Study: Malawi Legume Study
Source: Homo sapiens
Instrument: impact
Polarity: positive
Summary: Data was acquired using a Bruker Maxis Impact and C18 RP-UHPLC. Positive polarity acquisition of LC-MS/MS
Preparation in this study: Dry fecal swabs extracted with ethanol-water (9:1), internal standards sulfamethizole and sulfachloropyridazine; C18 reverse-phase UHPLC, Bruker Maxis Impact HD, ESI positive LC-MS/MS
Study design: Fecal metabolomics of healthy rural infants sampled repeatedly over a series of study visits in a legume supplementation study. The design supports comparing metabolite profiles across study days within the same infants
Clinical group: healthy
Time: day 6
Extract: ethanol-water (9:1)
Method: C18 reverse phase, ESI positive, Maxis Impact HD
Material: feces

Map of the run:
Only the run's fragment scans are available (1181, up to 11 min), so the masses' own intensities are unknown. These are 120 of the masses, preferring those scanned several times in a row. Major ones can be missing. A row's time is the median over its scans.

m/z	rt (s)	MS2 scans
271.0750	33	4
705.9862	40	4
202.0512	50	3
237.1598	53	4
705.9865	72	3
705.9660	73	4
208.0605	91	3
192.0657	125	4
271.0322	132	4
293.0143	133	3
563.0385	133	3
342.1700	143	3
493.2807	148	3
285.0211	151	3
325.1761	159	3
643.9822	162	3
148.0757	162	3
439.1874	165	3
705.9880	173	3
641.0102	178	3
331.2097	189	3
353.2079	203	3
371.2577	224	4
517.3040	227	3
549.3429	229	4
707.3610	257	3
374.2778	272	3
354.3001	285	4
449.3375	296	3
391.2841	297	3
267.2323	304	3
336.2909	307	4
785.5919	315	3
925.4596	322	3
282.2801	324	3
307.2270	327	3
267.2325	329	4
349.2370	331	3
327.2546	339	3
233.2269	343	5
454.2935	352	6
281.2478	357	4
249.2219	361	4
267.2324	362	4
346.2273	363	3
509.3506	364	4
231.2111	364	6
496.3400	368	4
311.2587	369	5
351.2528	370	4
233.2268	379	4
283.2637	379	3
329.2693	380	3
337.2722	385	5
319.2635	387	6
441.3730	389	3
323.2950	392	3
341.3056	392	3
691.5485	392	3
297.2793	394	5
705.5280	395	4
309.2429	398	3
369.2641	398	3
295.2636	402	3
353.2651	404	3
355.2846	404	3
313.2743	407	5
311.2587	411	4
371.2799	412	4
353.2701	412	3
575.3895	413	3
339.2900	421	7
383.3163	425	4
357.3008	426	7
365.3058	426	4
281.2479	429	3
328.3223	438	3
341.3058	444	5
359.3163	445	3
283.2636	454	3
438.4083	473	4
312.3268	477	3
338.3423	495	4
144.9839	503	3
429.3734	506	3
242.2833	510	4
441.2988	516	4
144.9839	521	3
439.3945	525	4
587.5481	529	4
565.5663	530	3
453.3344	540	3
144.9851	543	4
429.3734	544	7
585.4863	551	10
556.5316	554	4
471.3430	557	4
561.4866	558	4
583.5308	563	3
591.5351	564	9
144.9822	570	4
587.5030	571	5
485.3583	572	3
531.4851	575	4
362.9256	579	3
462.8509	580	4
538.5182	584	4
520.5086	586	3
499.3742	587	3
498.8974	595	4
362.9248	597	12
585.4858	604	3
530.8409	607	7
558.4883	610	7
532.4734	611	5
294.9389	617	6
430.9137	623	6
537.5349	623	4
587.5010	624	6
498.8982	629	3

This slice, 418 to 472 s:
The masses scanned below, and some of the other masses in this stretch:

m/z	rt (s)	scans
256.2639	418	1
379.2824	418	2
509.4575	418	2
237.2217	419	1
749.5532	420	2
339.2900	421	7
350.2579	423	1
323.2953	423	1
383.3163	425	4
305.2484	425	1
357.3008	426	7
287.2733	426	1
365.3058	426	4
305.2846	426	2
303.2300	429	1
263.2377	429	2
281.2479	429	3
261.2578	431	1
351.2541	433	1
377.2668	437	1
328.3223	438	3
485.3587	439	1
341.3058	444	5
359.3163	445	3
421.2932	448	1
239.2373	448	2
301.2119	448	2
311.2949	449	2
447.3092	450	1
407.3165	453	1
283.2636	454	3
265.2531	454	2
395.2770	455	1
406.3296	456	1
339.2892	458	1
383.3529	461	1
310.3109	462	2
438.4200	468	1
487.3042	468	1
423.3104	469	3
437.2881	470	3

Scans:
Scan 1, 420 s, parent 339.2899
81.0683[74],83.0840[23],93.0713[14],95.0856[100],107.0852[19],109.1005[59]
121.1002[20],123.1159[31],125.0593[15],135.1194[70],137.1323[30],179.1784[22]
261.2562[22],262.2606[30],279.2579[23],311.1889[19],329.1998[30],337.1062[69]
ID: Composition C21H39O3+; not identified further.

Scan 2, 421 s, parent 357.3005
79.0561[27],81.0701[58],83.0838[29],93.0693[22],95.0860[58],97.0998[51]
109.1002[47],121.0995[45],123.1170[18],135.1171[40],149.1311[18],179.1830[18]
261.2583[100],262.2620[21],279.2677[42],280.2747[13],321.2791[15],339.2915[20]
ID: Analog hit: Avocadene 2-acetate | C=CCCCCCCCCCCCC(O)CC(CO)OC(C)=O | [M+H]+ | delta +28.0313 | +C2H4. Likely C21H40O4, observed as [M+H]+. Treat the relationship as a lead only.
Peak assignments: 81.0701 C6H9+; 93.0693 C7H9+; 95.0860 C7H11+; 97.0998 C7H13+; 109.1002 C8H13+; 123.1170 C9H15+; 135.1171 C10H15+; 149.1311 C11H17+; 261.2583 C19H33+; 279.2677 C19H35O+ loss of C2H6O3

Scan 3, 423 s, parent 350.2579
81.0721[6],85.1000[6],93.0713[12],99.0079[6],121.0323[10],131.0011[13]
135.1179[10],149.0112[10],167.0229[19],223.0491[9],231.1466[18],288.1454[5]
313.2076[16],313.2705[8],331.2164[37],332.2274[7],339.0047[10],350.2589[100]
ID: Small ions: 135.1179 C10H15+, 99.0079 C4H3O3+, 85.1000 C6H13+.

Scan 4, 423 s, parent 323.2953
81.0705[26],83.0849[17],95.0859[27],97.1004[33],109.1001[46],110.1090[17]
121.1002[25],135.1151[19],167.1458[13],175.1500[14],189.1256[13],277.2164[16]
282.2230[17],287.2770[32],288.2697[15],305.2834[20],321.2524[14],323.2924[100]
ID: Composition C21H39O2+; not identified further.
Peak assignments: 81.0705 C6H9+; 83.0849 C6H11+; 95.0859 C7H11+; 97.1004 C7H13+; 109.1001 C8H13+; 121.1002 C9H13+; 305.2834 C21H37O+ loss of H2O; 323.2924 C21H39O2+ precursor

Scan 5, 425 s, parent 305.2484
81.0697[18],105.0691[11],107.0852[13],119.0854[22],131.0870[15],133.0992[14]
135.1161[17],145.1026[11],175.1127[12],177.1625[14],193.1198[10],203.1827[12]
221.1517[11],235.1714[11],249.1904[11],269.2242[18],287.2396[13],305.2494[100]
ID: Composition C20H33O2+; not identified further.

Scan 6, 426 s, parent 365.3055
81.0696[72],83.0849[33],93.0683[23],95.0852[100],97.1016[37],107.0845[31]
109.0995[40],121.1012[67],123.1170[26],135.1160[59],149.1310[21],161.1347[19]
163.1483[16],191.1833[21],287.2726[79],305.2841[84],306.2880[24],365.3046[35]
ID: Composition C23H41O3+; not identified further.
Peak assignments: 81.0696 C6H9+; 83.0849 C6H11+; 95.0852 C7H11+; 97.1016 C7H13+; 107.0845 C8H11+; 121.1012 C9H13+; 123.1170 C9H15+; 135.1160 C10H15+; 163.1483 C12H19+; 287.2726 C21H35+ loss of C2H6O3; 305.2841 C21H37O+ loss of C2H4O2; 365.3046 C23H41O3+ precursor

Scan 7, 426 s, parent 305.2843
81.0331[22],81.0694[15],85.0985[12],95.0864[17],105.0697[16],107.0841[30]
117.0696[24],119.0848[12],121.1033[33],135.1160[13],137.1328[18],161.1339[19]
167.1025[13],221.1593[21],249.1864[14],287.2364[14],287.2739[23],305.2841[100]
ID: Tentative composition C21H37O+.

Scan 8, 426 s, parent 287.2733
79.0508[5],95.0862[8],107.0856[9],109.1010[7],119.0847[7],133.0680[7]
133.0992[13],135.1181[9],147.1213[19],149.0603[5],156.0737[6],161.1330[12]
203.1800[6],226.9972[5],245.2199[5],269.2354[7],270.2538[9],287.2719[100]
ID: Tentative composition C21H35+. This scan alone may not settle the call.

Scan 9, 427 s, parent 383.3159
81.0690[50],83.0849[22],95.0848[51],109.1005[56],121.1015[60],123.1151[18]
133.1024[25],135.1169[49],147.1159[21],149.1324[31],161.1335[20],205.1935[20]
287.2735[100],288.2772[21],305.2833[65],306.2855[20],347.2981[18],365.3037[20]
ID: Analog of Avocadene 1-acetate (C=CCCCCCCCCCCCC(O)CC(O)COC(C)=O); mass difference +54.0470, +C4H6. Likely C23H42O4, observed as [M+H]+. The link is tentative.
Peak assignments: 81.0690 C6H9+; 83.0849 C6H11+; 95.0848 C7H11+; 109.1005 C8H13+; 121.1015 C9H13+; 135.1169 C10H15+; 147.1159 C11H15+; 149.1324 C11H17+; 161.1335 C12H17+; 205.1935 C15H25+; 287.2735 C21H35+; 305.2833 C21H37O+ loss of C2H6O3; 365.3037 C23H41O3+ loss of H2O

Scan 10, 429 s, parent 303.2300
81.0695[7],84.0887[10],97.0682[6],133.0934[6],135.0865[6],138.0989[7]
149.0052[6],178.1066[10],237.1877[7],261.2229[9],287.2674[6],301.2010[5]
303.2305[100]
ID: Tentative composition C20H31O2+. This scan alone may not settle the call.

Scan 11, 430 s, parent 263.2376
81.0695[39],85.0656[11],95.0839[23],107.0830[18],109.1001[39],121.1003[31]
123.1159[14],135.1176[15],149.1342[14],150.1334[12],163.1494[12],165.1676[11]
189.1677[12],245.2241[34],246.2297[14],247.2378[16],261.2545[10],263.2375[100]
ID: Composition C18H31O+; not identified further.

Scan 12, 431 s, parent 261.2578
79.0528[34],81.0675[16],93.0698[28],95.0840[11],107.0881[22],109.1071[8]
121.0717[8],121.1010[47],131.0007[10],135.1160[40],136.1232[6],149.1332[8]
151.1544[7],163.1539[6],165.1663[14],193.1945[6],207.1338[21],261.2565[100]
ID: Tentative composition C19H33+. This scan alone may not settle the call.
Peak assignments: 79.0528 C6H7+; 93.0698 C7H9+; 121.1010 C9H13+; 135.1160 C10H15+; 149.1332 C11H17+; 193.1945 C14H25+ loss of C5H8; 261.2565 C19H33+ precursor

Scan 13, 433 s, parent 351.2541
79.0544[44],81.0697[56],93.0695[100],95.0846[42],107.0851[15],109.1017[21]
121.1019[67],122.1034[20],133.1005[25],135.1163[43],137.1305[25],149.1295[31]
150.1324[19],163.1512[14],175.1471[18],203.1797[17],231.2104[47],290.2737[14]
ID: Ion C21H35O4+, likely [M+H]+ of C21H34O4; structure open.
Peak assignments: 79.0544 C6H7+; 81.0697 C6H9+; 93.0695 C7H9+; 95.0846 C7H11+; 107.0851 C8H11+; 109.1017 C8H13+; 121.1019 C9H13+; 133.1005 C10H13+; 135.1163 C10H15+; 175.1471 C13H19+; 203.1797 C15H23+; 231.2104 C17H27+
Candidates for C21H34O4 [M+H]+, with the chance of each: C=CCCCCCC(OC(C)=O)C(CC=CCC=CCC)OC(C)=O: 6%; CC(=O)OCC1CC=C(C2(C)CCCC(C)(C)C2)CC1COC(C)=O: 5%; something else: 89%

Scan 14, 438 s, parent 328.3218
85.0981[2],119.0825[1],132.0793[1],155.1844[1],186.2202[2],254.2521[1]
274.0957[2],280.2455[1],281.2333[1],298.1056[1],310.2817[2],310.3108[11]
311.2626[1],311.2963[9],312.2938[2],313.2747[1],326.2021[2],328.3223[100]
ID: Ion C20H42NO2+, likely [M+H]+ of C20H41NO2; structure open.

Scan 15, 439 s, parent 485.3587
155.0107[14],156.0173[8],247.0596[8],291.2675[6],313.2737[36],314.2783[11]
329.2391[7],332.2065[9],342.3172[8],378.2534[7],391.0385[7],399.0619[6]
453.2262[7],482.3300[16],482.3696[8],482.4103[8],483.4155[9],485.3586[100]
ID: Tentative composition C31H49O4+. This scan alone may not settle the call.

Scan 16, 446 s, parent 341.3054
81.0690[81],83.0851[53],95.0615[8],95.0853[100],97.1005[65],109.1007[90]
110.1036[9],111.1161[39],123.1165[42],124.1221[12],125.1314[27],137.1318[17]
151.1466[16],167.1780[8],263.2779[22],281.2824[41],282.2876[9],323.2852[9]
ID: Composition C21H41O3+; not identified further.
Peak assignments: 81.0690 C6H9+; 83.0851 C6H11+; 95.0853 C7H11+; 97.1005 C7H13+; 109.1007 C8H13+; 111.1161 C8H15+; 123.1165 C9H15+; 125.1314 C9H17+; 137.1318 C10H17+; 167.1780 C12H23+; 281.2824 C19H37O+ loss of C2H4O2

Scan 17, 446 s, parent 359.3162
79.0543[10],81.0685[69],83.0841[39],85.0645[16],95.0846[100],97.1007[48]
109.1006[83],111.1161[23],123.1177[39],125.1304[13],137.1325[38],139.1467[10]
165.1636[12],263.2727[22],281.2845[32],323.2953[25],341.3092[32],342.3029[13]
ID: Ion C21H43O4+, likely [M+H]+ of C21H42O4; structure open. Class: Fatty Acyls.
Peak assignments: 79.0543 C6H7+; 81.0685 C6H9+; 85.0645 C5H9O+; 95.0846 C7H11+; 97.1007 C7H13+; 109.1006 C8H13+; 111.1161 C8H15+; 123.1177 C9H15+; 137.1325 C10H17+; 139.1467 C10H19+; 165.1636 C12H21+; 263.2727 C19H35+; 281.2845 C19H37O+ loss of C2H6O3; 323.2953 C21H39O2+ loss of 2 H2O
Candidates for C21H42O4 [M+H]+, with the chance of each: CCCCCCCCCCCCCCCC(O)CC(O)COC(C)=O (in silico): 15%; something else: 85%

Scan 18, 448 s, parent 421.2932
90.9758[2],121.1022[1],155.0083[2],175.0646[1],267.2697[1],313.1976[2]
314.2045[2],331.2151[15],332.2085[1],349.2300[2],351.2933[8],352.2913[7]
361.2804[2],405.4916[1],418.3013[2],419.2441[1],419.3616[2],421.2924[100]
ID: Small ions: 121.1022 C9H13+.

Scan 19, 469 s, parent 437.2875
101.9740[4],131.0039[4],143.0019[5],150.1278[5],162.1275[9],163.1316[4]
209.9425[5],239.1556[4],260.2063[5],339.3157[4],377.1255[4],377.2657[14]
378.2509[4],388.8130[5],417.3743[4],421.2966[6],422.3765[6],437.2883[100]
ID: Neutral losses: C2H4O2 to 377.2657. Small ions: 162.1275 C11H16N+, 150.1278 C10H16N+.

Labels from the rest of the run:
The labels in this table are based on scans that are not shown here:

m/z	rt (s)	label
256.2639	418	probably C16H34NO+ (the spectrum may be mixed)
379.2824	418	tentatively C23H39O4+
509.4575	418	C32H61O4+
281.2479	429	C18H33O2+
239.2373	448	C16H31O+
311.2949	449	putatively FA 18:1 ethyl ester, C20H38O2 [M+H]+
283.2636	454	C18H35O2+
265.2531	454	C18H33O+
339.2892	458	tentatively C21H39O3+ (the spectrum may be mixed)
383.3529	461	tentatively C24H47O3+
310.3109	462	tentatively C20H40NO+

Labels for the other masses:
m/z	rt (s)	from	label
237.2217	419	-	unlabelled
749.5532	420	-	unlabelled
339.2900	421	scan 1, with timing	probably [M+H-H2O]+ of the molecule that gives 357.3008 (C21H40O4)
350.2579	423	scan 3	unlabelled
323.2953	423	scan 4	C21H39O2+
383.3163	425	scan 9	probably C23H42O4 [M+H]+
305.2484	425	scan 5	probably C20H33O2+
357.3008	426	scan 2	probably C21H40O4 [M+H]+
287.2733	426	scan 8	tentatively C21H35+
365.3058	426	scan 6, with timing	probably [M+H-H2O]+ of the molecule that gives 383.3163 (C23H42O4)
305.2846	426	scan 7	tentatively C21H37O+
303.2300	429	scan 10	tentatively C20H31O2+
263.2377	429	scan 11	probably C18H31O+
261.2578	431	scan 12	tentatively C19H33+
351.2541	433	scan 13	probably C21H34O4 [M+H]+
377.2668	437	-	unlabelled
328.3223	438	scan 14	probably C20H41NO2 [M+H]+
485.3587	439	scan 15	tentatively C31H49O4+
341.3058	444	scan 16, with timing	probably [M+H-H2O]+ of the molecule that gives 359.3163 (C21H42O4)
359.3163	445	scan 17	probably C21H42O4 [M+H]+
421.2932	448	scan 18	unlabelled
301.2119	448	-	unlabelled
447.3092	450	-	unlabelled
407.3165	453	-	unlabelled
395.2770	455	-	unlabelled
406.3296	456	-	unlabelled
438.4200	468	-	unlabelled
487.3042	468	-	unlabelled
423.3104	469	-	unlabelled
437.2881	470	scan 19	unlabelled

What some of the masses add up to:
- At 425 s, 2 masses probably come from one molecule, C23H42O4: 383.3163 [M+H]+ and 365.3058 [M+H-H2O]+.
- At 426 s, 2 masses probably come from one molecule, C21H40O4: 357.3008 [M+H]+ and 339.2900 [M+H-H2O]+.
- At 445 s, 2 masses probably come from one molecule, C21H42O4: 359.3163 [M+H]+ and 341.3058 [M+H-H2O]+.